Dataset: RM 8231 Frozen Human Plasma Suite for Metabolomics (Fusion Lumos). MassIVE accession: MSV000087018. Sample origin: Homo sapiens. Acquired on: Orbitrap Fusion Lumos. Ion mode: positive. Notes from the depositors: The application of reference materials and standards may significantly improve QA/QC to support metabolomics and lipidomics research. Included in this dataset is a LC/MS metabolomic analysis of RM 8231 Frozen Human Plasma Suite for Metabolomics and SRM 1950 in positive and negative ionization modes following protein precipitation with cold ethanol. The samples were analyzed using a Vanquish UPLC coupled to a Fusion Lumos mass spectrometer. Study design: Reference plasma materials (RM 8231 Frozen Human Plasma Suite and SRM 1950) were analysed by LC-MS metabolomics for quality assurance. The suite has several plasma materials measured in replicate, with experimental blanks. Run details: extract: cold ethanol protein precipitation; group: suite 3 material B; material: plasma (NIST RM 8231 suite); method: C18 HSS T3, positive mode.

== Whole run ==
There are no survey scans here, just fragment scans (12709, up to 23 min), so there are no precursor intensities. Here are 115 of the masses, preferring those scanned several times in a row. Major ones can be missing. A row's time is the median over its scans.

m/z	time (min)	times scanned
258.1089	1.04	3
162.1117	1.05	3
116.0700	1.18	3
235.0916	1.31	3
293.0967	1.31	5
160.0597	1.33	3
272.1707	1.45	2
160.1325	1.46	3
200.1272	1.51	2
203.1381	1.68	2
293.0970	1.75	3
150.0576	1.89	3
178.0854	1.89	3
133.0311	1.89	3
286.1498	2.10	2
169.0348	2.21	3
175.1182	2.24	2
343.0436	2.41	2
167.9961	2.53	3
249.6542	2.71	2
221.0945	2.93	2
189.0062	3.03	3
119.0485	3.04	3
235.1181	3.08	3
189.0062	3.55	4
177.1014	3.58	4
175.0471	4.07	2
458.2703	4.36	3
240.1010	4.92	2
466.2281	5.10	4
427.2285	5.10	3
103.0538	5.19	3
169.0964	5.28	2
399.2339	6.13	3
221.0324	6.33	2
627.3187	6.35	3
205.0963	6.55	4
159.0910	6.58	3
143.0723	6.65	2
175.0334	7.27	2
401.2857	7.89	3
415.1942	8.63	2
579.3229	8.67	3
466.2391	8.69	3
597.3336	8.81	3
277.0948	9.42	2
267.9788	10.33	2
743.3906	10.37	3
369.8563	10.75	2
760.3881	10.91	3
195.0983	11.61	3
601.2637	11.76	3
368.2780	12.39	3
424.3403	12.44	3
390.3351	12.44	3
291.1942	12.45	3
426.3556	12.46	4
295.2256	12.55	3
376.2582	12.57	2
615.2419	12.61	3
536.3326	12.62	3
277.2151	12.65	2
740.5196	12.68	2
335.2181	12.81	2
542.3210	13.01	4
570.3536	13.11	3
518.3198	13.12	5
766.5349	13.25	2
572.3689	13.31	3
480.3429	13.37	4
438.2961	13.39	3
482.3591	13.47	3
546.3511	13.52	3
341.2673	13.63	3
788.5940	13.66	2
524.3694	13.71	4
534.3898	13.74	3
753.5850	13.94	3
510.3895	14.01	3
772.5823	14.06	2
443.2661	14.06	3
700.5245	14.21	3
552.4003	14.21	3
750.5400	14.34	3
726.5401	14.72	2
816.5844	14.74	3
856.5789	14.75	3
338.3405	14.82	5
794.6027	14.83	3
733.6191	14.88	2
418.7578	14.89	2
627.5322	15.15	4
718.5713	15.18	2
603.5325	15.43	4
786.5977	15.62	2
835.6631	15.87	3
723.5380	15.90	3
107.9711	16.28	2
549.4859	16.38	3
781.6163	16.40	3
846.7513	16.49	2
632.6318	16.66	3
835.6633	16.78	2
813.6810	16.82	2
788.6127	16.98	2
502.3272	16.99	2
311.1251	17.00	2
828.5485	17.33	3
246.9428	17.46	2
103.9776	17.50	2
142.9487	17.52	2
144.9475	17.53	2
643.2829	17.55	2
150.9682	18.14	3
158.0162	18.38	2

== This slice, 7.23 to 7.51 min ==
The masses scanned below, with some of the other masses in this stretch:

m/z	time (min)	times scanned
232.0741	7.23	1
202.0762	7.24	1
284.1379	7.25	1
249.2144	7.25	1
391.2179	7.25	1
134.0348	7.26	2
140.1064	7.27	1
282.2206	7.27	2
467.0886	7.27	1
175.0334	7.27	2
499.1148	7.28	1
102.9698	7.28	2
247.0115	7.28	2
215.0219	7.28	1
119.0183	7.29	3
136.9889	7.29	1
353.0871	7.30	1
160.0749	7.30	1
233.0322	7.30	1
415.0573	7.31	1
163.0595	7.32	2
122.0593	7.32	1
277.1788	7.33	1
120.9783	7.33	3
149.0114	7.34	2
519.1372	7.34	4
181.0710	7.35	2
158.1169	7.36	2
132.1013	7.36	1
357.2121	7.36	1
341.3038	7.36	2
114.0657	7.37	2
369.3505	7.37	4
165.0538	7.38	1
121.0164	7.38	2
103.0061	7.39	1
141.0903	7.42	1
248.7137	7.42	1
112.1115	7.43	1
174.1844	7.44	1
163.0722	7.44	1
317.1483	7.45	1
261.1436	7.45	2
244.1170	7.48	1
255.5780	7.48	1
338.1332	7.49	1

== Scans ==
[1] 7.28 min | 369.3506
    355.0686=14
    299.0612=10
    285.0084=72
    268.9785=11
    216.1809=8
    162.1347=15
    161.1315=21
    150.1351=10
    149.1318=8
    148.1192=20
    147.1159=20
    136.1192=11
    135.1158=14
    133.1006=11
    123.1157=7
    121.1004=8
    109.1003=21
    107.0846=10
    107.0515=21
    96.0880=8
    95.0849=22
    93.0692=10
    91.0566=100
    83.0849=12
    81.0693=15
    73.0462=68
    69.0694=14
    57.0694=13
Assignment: Composition C27H45+; not identified further. This scan alone may not settle the call. Some main peaks are unassigned, so the spectrum may be mixed.

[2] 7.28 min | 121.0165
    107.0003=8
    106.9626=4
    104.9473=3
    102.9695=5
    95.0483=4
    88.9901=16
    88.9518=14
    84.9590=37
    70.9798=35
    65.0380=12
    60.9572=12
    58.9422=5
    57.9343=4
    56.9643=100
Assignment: Reads as calcium adduct ion (CaC2H9O3+). (p = 0.84)

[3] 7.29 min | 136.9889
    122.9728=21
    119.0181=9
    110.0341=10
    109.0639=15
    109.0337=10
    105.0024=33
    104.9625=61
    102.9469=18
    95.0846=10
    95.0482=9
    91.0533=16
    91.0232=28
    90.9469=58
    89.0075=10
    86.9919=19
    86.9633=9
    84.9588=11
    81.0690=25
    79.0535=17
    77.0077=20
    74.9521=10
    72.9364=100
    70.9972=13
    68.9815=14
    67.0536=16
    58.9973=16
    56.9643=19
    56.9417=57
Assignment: Reads as iron adduct ion (FeC2H9O3+). (p = 0.97)

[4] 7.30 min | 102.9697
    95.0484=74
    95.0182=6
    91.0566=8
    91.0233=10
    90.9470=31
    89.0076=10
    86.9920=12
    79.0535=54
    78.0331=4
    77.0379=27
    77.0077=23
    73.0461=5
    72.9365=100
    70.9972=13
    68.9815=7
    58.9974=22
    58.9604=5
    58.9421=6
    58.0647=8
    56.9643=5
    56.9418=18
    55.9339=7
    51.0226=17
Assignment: Formula: undetermined. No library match.

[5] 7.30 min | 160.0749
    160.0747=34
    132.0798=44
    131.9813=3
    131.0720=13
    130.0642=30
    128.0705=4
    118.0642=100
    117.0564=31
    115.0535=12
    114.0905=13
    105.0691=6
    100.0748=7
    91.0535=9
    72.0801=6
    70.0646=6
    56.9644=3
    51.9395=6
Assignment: Likely Indole-3-acetaldehyde, O=CCc1c[nH]c2ccccc12 or a close isomer (C10H9NO, [M+H]+). (p = 0.71).
Chance of each structure for C10H9NO [M+H]+: 24% Indole-3-acetaldehyde, O=CCc1c[nH]c2ccccc12 | 76% not listed
Annotated peaks: 91.0535: C7H7+ loss of C3H3NO | 105.0691: C8H9+ loss of C2HNO | 115.0535: C9H7+ loss of CH3NO | 117.0564: C8H7N+• | 118.0642: C8H8N+ loss of C2H2O | 130.0642: C9H8N+ loss of CH2O | 131.0720: C9H9N+• | 132.0798: C9H10N+ loss of CO | 160.0747: precursor

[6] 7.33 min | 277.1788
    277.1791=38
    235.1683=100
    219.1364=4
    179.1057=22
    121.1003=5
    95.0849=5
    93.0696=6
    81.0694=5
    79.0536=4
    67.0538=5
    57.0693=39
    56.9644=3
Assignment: [M+H]+ of C17H24O3; a weak lead is (2,6-ditert-butyl-4-formylphenyl) acetate, CC(=O)Oc1c(C(C)(C)C)cc(C=O)cc1C(C)(C)C or something close to it. (p = 0.50).
Chance of each structure for C17H24O3 [M+H]+: 29% (2,6-ditert-butyl-4-formylphenyl) acetate, CC(=O)Oc1c(C(C)(C)C)cc(C=O)cc1C(C)(C)C | 5% (2,4-ditert-butyl-6-formylphenyl) acetate, CC(=O)Oc1c(C=O)cc(C(C)(C)C)cc1C(C)(C)C | 3% (3,6-ditert-butyl-2-formylphenyl) acetate, CC(=O)Oc1c(C(C)(C)C)ccc(C(C)(C)C)c1C=O | 3% CC(=O)OC=C1C=C(C(C)(C)C)C(=O)C(C(C)(C)C)=C1 | 60% not listed
Annotated peaks: 57.0693: C4H9+ | 67.0538: C5H7+ | 81.0694: C6H9+ | 93.0696: C7H9+ | 95.0849: C7H11+ | 121.1003: C9H13+ | 179.1057: C11H15O2+ loss of C6H10O | 219.1364: C14H19O2+ loss of C3H6O | 235.1683: C15H23O2+ loss of C2H2O | 277.1791: precursor

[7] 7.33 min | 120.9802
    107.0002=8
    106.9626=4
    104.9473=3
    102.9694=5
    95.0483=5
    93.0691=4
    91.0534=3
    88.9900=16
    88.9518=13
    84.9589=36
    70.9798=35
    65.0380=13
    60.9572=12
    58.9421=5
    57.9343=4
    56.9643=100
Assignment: Likely inorganic or metal-containing ion. (p = 0.80)

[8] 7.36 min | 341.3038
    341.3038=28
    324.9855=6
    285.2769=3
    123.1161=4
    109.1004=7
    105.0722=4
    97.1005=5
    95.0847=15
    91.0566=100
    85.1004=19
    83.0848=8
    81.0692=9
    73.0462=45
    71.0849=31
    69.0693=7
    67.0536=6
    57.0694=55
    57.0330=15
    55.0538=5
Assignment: Composition C21H41O3+; not identified further.

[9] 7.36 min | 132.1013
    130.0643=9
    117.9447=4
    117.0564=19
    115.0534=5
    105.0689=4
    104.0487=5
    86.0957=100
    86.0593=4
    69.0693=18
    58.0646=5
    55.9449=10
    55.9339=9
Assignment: [M+H]+ of C6H13NO2; a weak lead is Isoleucine, CCC(C)C(N)C(=O)O or something close to it. (p = 0.53). Likely class: Carboxylic acids and derivatives.
Annotated peaks: 58.0646: C3H8N+ loss of C3H6O2 | 69.0693: C5H9+ loss of CH5NO2 | 86.0593: C4H8NO+ loss of C2H6O | 86.0957: C5H12N+ loss of CH2O2

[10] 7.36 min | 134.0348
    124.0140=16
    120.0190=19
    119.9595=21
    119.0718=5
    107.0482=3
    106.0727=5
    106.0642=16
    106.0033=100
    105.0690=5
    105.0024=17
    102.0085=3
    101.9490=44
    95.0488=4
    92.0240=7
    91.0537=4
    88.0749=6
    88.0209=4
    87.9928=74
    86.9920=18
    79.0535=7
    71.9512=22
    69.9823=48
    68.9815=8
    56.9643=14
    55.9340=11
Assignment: Losses from the precursor: C2H4 to 106.0033, C2H6O to 87.9928. Fragments with one fitting formula: 92.0240 C4H2N3+, 79.0535 C6H7+. Formula: undetermined. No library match.

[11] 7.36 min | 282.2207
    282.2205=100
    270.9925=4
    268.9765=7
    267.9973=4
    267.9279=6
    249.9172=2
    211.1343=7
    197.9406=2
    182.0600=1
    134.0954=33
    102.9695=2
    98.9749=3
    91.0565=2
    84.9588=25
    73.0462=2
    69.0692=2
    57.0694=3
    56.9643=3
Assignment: Composition C20H28N+; not identified further.

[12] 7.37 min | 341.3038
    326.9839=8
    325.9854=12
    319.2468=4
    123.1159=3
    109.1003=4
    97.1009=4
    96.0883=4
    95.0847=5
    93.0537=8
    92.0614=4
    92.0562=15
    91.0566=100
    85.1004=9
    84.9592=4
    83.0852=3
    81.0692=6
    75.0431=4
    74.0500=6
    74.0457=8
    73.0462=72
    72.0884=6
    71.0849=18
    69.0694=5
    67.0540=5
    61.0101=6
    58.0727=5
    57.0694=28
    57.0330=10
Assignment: Composition C21H41O3+; not identified further. This scan alone may not settle the call. Some main peaks are unassigned, so the spectrum may be mixed.

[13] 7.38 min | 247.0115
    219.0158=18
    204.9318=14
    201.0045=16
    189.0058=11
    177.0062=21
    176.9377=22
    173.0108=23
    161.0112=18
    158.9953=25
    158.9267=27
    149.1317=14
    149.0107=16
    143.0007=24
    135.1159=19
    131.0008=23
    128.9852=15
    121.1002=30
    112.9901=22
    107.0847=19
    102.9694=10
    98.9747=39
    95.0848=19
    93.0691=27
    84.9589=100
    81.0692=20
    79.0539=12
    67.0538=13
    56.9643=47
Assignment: Reads as calcium adduct ion (CaC7H11O7+). (p = 0.58)

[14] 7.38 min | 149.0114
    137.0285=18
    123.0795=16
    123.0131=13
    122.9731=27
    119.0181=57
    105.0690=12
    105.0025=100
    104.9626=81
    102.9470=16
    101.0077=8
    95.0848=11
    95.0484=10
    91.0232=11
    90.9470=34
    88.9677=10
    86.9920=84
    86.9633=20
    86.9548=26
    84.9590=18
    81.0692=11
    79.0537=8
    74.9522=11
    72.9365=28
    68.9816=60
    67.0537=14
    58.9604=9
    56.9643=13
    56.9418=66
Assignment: Reads as iron adduct ion (FeCH9N4O+). (p = 0.97)

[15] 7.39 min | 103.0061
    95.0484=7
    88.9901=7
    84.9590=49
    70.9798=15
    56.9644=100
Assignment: Likely inorganic or metal-containing ion. (p = 0.80)

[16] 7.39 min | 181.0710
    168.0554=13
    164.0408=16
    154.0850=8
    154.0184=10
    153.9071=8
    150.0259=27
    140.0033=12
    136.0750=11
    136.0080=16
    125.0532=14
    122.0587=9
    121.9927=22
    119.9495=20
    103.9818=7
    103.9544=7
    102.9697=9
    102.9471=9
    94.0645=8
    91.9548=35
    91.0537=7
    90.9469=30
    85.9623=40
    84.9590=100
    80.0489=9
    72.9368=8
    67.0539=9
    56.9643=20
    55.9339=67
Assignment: Tentative composition C7H9N4O2+. This scan alone may not settle the call. Some main peaks are unassigned, so the spectrum may be mixed.

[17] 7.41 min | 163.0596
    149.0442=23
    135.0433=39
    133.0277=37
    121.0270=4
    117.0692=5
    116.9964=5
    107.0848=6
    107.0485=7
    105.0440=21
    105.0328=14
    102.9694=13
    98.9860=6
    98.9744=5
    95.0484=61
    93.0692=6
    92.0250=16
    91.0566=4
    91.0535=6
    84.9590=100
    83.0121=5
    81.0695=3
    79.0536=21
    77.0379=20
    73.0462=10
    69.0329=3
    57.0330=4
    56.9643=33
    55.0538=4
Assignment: Tentative composition C6H11O5+. Some main peaks are unassigned, so the spectrum may be mixed.

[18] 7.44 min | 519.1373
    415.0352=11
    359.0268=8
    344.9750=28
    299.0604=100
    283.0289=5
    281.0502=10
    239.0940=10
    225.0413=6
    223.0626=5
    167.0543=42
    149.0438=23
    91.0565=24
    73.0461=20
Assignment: Likely siloxane background ion. (p = 0.95)

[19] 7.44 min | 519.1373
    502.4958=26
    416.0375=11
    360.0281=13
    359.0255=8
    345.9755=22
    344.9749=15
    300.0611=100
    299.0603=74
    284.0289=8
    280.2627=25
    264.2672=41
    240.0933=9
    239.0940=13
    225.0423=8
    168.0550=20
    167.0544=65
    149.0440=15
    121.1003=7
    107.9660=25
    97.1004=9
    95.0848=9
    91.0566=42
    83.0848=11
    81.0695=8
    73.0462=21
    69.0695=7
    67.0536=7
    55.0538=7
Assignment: Likely siloxane background ion. This scan alone may not settle the call. (p = 0.93)

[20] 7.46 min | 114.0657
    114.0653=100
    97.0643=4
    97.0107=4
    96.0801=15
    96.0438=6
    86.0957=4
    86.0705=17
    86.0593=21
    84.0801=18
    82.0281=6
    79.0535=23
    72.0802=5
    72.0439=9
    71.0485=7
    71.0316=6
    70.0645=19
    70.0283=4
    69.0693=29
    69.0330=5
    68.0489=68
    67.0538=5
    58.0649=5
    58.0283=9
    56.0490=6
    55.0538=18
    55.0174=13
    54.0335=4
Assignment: Likely formula C4H7N3O ([M+H]+, ion C4H8N3O+).

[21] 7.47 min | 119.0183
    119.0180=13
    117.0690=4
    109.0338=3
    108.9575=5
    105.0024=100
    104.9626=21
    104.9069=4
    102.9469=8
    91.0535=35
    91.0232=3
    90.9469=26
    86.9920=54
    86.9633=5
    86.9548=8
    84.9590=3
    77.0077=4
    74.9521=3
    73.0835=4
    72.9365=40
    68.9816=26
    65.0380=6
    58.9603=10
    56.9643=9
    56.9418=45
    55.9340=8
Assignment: Likely inorganic or metal-containing ion. (p = 0.80)

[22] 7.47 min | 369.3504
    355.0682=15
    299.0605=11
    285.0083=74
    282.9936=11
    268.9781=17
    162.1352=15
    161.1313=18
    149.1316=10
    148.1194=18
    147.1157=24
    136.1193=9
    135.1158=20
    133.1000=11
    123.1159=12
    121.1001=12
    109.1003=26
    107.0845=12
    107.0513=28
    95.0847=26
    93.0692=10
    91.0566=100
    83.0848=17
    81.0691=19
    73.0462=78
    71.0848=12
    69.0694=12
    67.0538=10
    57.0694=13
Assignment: Composition C27H45+; not identified further. This scan alone may not settle the call. Some main peaks are unassigned, so the spectrum may be mixed.

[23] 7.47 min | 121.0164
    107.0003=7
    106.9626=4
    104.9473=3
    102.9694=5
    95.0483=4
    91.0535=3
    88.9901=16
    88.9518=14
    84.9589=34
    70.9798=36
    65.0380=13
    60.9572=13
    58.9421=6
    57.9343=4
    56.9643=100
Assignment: Reads as calcium adduct ion (CaC2H9O3+). (p = 0.84)

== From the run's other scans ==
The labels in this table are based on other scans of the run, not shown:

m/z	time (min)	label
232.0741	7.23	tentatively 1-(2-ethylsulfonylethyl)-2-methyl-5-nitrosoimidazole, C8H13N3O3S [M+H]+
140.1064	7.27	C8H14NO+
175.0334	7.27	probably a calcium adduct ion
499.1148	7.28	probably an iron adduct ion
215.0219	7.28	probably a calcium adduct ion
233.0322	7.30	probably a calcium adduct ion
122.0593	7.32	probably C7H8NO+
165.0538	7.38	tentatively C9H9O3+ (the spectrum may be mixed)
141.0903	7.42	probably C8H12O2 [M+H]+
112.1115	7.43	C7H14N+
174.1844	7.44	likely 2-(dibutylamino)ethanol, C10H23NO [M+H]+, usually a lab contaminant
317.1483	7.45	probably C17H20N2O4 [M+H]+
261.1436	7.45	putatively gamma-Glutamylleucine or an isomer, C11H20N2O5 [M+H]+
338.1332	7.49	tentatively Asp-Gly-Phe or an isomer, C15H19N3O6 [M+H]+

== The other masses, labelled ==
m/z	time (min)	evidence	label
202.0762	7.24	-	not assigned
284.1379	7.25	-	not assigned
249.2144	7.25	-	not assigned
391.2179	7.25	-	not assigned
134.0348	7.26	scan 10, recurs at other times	not assigned (perhaps background, or a peak's tail)
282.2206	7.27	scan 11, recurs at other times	probably C20H28N+ (perhaps background, or a peak's tail)
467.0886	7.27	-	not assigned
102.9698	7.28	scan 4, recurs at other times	not assigned (perhaps background, or a peak's tail)
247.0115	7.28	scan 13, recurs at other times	probably a calcium adduct ion (perhaps background, or a peak's tail)
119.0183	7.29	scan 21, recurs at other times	probably an inorganic or metal-containing ion (perhaps background, or a peak's tail)
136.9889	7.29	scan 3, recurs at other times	probably an iron adduct ion (perhaps background, or a peak's tail)
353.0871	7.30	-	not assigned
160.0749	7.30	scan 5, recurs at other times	likely Indole-3-acetaldehyde or an isomer, C10H9NO [M+H]+ (perhaps background, or a peak's tail)
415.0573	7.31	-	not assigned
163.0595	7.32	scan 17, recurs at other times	tentatively C6H11O5+ (the spectrum may be mixed) (perhaps background, or a peak's tail)
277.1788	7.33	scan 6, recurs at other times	tentatively (2,6-ditert-butyl-4-formylphenyl) acetate or an isomer, C17H24O3 [M+H]+, usually a lab contaminant (perhaps background, or a peak's tail)
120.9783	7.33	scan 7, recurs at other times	probably an inorganic or metal-containing ion (perhaps background, or a peak's tail)
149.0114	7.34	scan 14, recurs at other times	probably an iron adduct ion (perhaps background, or a peak's tail)
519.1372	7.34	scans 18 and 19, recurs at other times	probably a siloxane background ion (perhaps background, or a peak's tail)
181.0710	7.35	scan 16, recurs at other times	tentatively C7H9N4O2+ (the spectrum may be mixed) (perhaps background, or a peak's tail)
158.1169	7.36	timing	probably [M+NH4]+ of the molecule that gives 141.0903 (C8H12O2)
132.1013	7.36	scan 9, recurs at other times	tentatively Isoleucine or an isomer, C6H13NO2 [M+H]+ (perhaps background, or a peak's tail)
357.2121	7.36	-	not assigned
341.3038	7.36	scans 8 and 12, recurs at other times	probably C21H41O3+ (perhaps background, or a peak's tail)
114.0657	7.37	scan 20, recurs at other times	probably C4H7N3O [M+H]+ (perhaps background, or a peak's tail)
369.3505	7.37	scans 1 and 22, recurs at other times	probably C27H45+ (the spectrum may be mixed) (perhaps background, or a peak's tail)
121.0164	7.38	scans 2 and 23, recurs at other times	probably a calcium adduct ion (perhaps background, or a peak's tail)
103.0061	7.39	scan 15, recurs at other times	probably an inorganic or metal-containing ion (perhaps background, or a peak's tail)
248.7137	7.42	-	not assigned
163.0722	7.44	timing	probably [M+Na]+ of the molecule that gives 141.0903 (C8H12O2)
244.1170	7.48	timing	probably [M+H-NH3]+ of the molecule that gives 261.1436 (putatively gamma-Glutamylleucine or an isomer)
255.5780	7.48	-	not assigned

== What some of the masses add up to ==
- At 7.42 min, 3 masses probably come from one molecule, C8H12O2: 141.0903 [M+H]+, 163.0722 [M+Na]+ and 158.1169 [M+NH4]+.
- At 7.45 min, 2 masses probably come from one molecule, putatively gamma-Glutamylleucine or an isomer (C11H20N2O5): 261.1436 [M+H]+ and 244.1170 [M+H-NH3]+.